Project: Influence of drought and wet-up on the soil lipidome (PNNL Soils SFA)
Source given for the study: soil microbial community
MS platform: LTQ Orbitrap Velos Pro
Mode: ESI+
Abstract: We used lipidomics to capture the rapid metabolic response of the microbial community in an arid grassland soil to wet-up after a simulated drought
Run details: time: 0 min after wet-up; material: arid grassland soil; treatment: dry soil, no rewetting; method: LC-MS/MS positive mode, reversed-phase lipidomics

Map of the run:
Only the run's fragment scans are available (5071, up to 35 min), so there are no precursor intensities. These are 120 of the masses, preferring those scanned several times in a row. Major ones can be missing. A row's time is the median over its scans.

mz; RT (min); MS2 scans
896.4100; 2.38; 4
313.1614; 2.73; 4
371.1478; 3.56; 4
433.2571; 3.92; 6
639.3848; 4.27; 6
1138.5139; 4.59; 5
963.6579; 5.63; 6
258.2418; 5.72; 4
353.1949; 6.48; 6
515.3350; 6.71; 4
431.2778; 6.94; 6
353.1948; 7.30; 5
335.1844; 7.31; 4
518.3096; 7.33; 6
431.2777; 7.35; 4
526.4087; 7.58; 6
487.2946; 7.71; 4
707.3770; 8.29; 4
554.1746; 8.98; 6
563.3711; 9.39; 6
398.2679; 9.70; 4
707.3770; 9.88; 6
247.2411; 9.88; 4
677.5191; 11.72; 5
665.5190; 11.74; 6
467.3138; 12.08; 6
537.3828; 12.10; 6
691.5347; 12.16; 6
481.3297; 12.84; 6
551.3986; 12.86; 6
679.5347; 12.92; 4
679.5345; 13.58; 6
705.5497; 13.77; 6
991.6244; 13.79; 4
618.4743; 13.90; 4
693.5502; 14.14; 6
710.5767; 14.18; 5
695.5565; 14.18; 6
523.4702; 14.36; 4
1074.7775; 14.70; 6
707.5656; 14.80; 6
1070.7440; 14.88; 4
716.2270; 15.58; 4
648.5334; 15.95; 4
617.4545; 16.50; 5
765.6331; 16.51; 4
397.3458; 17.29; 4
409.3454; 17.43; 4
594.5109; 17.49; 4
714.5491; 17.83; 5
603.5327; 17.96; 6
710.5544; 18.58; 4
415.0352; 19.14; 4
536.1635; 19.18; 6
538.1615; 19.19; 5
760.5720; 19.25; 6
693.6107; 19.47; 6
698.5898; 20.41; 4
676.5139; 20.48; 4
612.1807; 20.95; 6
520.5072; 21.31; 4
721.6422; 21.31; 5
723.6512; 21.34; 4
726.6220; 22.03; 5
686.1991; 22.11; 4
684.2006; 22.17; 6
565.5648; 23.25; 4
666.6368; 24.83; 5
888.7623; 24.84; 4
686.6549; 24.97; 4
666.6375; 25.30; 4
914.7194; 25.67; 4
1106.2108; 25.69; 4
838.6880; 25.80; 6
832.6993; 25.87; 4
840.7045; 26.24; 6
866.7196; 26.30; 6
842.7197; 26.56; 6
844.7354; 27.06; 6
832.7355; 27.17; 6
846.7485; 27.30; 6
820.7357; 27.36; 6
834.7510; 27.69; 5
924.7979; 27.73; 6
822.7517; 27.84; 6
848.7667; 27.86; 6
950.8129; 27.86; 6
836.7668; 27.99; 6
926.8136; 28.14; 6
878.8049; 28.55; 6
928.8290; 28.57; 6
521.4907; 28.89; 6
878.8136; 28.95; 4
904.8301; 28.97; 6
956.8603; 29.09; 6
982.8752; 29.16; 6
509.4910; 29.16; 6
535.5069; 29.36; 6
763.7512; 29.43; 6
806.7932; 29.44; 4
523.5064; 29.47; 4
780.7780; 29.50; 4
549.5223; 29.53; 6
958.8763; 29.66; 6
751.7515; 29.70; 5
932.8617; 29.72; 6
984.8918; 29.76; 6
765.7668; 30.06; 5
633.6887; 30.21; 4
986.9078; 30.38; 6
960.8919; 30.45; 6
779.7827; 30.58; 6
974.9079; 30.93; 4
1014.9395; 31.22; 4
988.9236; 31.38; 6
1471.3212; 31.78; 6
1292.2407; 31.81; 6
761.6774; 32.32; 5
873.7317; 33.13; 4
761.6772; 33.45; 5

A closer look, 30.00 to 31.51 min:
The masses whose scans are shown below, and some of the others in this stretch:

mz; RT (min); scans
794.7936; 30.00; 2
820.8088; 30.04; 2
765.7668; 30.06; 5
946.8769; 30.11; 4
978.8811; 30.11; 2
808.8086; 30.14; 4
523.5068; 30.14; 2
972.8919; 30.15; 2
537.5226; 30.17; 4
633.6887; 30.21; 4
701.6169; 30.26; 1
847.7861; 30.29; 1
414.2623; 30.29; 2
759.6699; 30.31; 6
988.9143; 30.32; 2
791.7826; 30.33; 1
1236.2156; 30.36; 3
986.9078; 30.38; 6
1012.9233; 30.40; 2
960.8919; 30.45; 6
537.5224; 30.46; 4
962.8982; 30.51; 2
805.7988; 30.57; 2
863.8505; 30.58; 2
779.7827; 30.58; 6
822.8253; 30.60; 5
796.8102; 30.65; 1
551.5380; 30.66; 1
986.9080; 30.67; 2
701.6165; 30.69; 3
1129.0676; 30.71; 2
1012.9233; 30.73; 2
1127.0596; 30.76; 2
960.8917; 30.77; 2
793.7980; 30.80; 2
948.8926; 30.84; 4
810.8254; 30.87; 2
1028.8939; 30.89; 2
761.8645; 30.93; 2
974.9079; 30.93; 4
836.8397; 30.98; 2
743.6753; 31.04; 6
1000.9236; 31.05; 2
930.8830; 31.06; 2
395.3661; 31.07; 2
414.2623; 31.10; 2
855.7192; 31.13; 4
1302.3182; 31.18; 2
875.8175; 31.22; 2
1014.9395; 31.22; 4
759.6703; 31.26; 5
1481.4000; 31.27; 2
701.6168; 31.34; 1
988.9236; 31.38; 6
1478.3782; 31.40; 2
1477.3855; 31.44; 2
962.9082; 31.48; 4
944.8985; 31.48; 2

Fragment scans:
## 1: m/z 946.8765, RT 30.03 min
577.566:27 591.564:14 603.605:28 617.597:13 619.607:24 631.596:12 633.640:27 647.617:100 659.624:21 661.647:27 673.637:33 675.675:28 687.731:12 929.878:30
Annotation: Composition C60H116NO6+; not identified further. (p = 0.95). Class: Glycerolipids.
Peak assignments: 929.878 C60H115NO5+•; 673.637 C44H83NO3+•; 661.647 C44H85O3+; 603.605 C41H79O2+

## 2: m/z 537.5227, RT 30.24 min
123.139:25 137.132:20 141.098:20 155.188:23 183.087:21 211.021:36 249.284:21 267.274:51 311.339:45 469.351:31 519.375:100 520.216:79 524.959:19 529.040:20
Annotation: Low-mass fragments fit 137.132 C10H17+. No formula scored well. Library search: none.

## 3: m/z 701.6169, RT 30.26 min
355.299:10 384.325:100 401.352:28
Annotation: [M+H]+ of C44H80N2O4; a weak lead is CCCCCCC(O)CCCCCCCCCCC(=O)NCc1cccc(CNC(=O)CCCCCCCCCCC(O)CCCCCC)c1 or something close to it. (p = 0.53). Class: Fatty Acyls.
Peak assignments: 401.352 C26H45N2O+; 384.325 C26H42NO+; 355.299 C25H39O+

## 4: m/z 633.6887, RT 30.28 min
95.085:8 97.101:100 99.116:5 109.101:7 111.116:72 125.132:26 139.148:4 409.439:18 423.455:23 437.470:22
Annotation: Ion C44H89O+, likely [M+H]+ of C44H88O; structure open. (p = 0.86).
Peak assignments: 437.470 C30H61O+; 423.455 C29H59O+; 409.439 C28H57O+; 139.148 C10H19+; 125.132 C9H17+; 111.116 C8H15+; 109.101 C8H13+; 99.116 C7H15+; 97.101 C7H13+; 95.085 C7H11+
Possible structures for C44H88O [M+H]+ (probability): 2-dotetracontyloxirane, CCCCCCCCCCCCCCCCCCCCCCCCCCCCCCCCCCCCCCCCCCC1CO1 0.04; tetratetracontan-22-one, CCCCCCCCCCCCCCCCCCCCCCC(=O)CCCCCCCCCCCCCCCCCCCCC 0.04; something else 0.92

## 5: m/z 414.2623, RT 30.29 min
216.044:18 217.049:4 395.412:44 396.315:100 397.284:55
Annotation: Best ion formula, uncertain: C25H36NO4+. A better scan would help confirm this. Much of the strong signal is not assigned to this ion.

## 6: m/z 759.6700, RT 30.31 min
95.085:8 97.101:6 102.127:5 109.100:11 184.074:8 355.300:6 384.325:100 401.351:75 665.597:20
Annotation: Low-mass fragments fit 109.100 C8H13+, 102.127 C6H16N+, 97.101 C7H13+, 95.085 C7H11+. Tentative formulas, best first: C51H87N2O2+ 0.12. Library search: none.

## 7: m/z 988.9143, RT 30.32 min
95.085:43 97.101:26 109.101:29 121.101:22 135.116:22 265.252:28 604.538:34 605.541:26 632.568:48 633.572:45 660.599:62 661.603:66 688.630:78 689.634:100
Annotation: Composition C63H120NO6+; not identified further. What was isolated is the M+2 isotope of that ion.

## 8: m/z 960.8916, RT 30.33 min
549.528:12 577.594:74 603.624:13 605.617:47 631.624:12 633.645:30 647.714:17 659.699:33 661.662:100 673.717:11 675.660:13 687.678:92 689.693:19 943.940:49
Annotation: Best ion formula, uncertain: C61H118NO6+.

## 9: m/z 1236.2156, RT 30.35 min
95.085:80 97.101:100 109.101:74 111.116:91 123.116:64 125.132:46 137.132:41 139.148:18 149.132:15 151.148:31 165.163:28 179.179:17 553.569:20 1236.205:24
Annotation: Low-mass fragments fit 165.163 C12H21+, 151.148 C11H19+, 149.132 C11H17+, 139.148 C10H19+, 137.132 C10H17+, 125.132 C9H17+, 123.116 C9H15+, 111.116 C8H15+, 109.101 C8H13+, 97.101 C7H13+, 95.085 C7H11+. No formula scored well. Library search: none.

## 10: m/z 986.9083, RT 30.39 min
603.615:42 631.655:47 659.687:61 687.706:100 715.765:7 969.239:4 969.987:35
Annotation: Best ion formula, uncertain: C63H120NO6+.

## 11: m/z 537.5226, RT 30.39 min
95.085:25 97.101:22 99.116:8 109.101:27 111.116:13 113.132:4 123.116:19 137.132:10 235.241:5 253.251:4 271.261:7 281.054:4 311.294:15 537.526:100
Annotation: Tentative formulas, best first: C35H69O3+ 0.79. If right, neutral C35H68O3, [M+H]+. Assuming C35H69O3+: assigned product ions: 311.294 C20H39O2+, 253.251 C17H33O+, 235.241 C17H31+, 137.132 C10H17+, 123.116 C9H15+, 113.132 C8H17+, 111.116 C8H15+, 109.101 C8H13+, 99.116 C7H15+, 97.101 C7H13+, 95.085 C7H11+. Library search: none.

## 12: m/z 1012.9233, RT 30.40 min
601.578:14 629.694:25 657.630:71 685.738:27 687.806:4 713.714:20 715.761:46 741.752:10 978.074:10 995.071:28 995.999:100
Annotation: Best ion formula, uncertain: C65H122NO6+.

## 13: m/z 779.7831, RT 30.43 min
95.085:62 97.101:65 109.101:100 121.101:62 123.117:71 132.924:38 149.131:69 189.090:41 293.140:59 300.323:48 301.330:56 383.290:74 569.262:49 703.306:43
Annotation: Best ion formula, uncertain: C51H103O4+. A better scan would help confirm this.

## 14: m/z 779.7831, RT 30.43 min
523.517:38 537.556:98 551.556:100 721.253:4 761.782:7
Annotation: Best ion formula, uncertain: C51H103O4+. A better scan would help confirm this.

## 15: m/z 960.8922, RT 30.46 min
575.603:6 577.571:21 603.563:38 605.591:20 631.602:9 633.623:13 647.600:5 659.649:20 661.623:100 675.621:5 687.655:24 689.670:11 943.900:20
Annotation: Best ion formula, uncertain: C61H118NO6+.

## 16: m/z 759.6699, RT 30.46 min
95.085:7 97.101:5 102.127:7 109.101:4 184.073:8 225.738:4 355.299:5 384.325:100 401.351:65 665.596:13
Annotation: Low-mass fragments fit 102.127 C6H16N+, 97.101 C7H13+, 95.085 C7H11+. Tentative formulas, best first: C44H92N2O5P+ 0.15. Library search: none.

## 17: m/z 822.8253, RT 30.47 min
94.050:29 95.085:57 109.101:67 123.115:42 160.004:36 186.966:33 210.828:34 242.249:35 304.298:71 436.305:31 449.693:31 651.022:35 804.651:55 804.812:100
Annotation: Best ion formula, uncertain: C53H108NO4+.

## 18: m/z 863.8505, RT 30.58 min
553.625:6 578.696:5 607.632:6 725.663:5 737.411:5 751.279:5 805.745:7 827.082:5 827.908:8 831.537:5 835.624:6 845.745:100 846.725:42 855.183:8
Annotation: Best ion formula, uncertain: C55H111N2O4+. This ion alone may not settle the call.

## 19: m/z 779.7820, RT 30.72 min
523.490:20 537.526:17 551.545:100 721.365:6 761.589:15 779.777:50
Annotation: Best ion formula, uncertain: C51H103O4+. A better scan would help confirm this.

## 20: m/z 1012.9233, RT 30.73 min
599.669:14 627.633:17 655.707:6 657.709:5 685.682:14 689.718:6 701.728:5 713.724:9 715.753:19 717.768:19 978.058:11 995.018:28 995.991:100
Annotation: Best ion formula, uncertain: C65H122NO6+.

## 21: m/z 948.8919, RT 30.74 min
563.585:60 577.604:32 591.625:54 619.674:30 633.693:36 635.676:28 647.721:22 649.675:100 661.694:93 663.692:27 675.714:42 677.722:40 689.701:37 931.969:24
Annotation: Best ion formula, uncertain: C60H118NO6+.

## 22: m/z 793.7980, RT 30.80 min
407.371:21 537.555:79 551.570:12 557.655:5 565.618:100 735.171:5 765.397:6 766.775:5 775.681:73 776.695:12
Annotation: Best ion formula, uncertain: C52H105O4+. A better scan would help confirm this.

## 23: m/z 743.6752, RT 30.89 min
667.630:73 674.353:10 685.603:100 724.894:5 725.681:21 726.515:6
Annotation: Best ion formula, uncertain: C49H88N2NaO+. A better scan would help confirm this.

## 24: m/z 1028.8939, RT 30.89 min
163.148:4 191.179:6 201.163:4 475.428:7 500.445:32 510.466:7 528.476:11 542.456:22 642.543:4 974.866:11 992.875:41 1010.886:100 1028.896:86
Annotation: Neutral losses: H2O to 1010.886, 2 H2O to 992.875, 3 H2O to 974.866. No formula scored well. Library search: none.

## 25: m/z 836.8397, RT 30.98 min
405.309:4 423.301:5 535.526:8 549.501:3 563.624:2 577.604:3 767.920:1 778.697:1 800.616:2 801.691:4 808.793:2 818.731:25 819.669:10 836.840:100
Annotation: Best ion formula, uncertain: C54H110NO4+. A better scan would help confirm this.

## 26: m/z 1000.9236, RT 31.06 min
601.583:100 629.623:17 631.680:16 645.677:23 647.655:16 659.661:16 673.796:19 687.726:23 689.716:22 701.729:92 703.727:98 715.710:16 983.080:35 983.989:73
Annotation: Best ion formula, uncertain: C64H122NO6+.

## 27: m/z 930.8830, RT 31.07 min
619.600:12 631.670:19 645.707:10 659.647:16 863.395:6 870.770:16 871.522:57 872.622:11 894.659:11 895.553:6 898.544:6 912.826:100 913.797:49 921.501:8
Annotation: Best ion formula, uncertain: C60H116NO5+. A better scan would help confirm this.

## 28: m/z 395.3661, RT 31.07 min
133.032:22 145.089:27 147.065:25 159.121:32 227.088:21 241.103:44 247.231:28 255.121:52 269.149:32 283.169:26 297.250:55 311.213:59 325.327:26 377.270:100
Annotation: Best ion formula, uncertain: C29H47+. A better scan would help confirm this. Much of the strong signal is not assigned to this ion.

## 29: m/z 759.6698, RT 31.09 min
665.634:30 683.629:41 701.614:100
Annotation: Tentative formulas, best first: C46H87N4O4+ 0.17. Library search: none.

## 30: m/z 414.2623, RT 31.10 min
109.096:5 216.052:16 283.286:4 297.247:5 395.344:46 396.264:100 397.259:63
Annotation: Composition C25H36NO4+; not identified further. A better scan would help confirm this.

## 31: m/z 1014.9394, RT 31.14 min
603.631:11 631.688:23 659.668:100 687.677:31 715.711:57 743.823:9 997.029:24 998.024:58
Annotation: Ion C65H124NO6+, likely [M+NH4]+ of C65H120O6; structure open.

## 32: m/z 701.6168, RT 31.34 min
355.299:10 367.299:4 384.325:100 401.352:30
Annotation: [M+H]+ of C44H80N2O4; a weak lead is CCCCCCC(O)CCCCCCCCCCC(=O)NCc1cccc(CNC(=O)CCCCCCCCCCC(O)CCCCCC)c1 or something close to it. (p = 0.53).
Peak assignments: 401.352 C26H45N2O+; 384.325 C26H42NO+; 367.299 C26H39O+; 355.299 C25H39O+

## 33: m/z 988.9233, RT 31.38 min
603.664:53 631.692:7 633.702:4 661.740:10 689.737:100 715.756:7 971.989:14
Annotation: Best ion formula, uncertain: C63H122NO6+. (p = 0.76)

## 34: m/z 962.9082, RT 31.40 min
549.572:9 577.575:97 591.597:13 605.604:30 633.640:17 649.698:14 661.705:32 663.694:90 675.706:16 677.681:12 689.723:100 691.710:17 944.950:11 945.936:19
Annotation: Best ion formula, uncertain: C61H120NO6+.

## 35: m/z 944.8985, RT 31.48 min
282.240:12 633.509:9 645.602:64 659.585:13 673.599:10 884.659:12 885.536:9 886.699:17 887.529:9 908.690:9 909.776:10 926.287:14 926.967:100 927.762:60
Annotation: Best ion formula, uncertain: C61H118NO5+. A better scan would help confirm this.

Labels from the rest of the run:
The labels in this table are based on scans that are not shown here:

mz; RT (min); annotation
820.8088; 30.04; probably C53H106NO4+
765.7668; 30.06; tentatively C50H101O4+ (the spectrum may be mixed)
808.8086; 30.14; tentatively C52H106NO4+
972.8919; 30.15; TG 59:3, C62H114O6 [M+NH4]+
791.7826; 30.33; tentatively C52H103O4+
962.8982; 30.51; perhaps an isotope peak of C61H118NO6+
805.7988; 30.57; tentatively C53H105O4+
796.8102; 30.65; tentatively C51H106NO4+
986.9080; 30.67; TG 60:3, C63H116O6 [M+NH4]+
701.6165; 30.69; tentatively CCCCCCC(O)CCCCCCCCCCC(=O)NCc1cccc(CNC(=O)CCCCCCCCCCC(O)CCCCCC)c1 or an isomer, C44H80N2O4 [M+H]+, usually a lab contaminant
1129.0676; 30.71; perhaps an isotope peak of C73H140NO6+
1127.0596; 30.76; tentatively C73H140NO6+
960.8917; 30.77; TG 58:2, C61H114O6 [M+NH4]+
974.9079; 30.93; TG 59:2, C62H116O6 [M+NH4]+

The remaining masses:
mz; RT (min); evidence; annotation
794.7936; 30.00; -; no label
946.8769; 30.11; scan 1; C60H116NO6+
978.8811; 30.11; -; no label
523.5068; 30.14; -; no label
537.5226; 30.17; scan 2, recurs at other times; no label (perhaps background, or a peak's tail)
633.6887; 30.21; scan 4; probably C44H88O [M+H]+
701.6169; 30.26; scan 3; tentatively CCCCCCC(O)CCCCCCCCCCC(=O)NCc1cccc(CNC(=O)CCCCCCCCCCC(O)CCCCCC)c1 or an isomer, C44H80N2O4 [M+H]+, usually a lab contaminant
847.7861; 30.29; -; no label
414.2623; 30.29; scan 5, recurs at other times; tentatively C25H36NO4+ (the spectrum may be mixed) (perhaps background, or a peak's tail)
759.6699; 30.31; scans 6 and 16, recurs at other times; no label (perhaps background, or a peak's tail)
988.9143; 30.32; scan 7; perhaps an isotope peak of C63H120NO6+
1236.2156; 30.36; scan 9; no label
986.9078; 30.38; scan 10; tentatively C63H120NO6+
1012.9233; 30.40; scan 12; tentatively C65H122NO6+
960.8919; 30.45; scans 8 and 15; tentatively C61H118NO6+
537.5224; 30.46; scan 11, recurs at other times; no label (perhaps background, or a peak's tail)
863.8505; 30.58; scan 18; tentatively C55H111N2O4+
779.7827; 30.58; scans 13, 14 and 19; tentatively C51H103O4+
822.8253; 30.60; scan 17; tentatively C53H108NO4+
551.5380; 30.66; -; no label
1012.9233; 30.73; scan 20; tentatively C65H122NO6+
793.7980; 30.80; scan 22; tentatively C52H105O4+
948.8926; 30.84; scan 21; tentatively C60H118NO6+
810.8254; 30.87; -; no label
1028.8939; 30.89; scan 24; no label
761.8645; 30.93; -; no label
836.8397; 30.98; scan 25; tentatively C54H110NO4+
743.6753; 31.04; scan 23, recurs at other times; tentatively C49H88N2NaO+ (perhaps background, or a peak's tail)
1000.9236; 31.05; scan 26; tentatively C64H122NO6+
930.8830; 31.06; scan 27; tentatively C60H116NO5+
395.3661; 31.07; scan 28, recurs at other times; tentatively C29H47+ (the spectrum may be mixed) (perhaps background, or a peak's tail)
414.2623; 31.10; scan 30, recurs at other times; probably C25H36NO4+ (perhaps background, or a peak's tail)
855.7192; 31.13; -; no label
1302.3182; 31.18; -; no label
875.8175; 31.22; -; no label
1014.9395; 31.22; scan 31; probably C65H120O6 [M+NH4]+
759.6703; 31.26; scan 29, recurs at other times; no label (perhaps background, or a peak's tail)
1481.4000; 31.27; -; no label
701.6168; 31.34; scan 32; tentatively CCCCCCC(O)CCCCCCCCCCC(=O)NCc1cccc(CNC(=O)CCCCCCCCCCC(O)CCCCCC)c1 or an isomer, C44H80N2O4 [M+H]+, usually a lab contaminant
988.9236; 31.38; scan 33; tentatively C63H122NO6+
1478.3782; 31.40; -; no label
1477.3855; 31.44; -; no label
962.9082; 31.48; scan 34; tentatively C61H120NO6+
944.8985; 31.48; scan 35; tentatively C61H118NO5+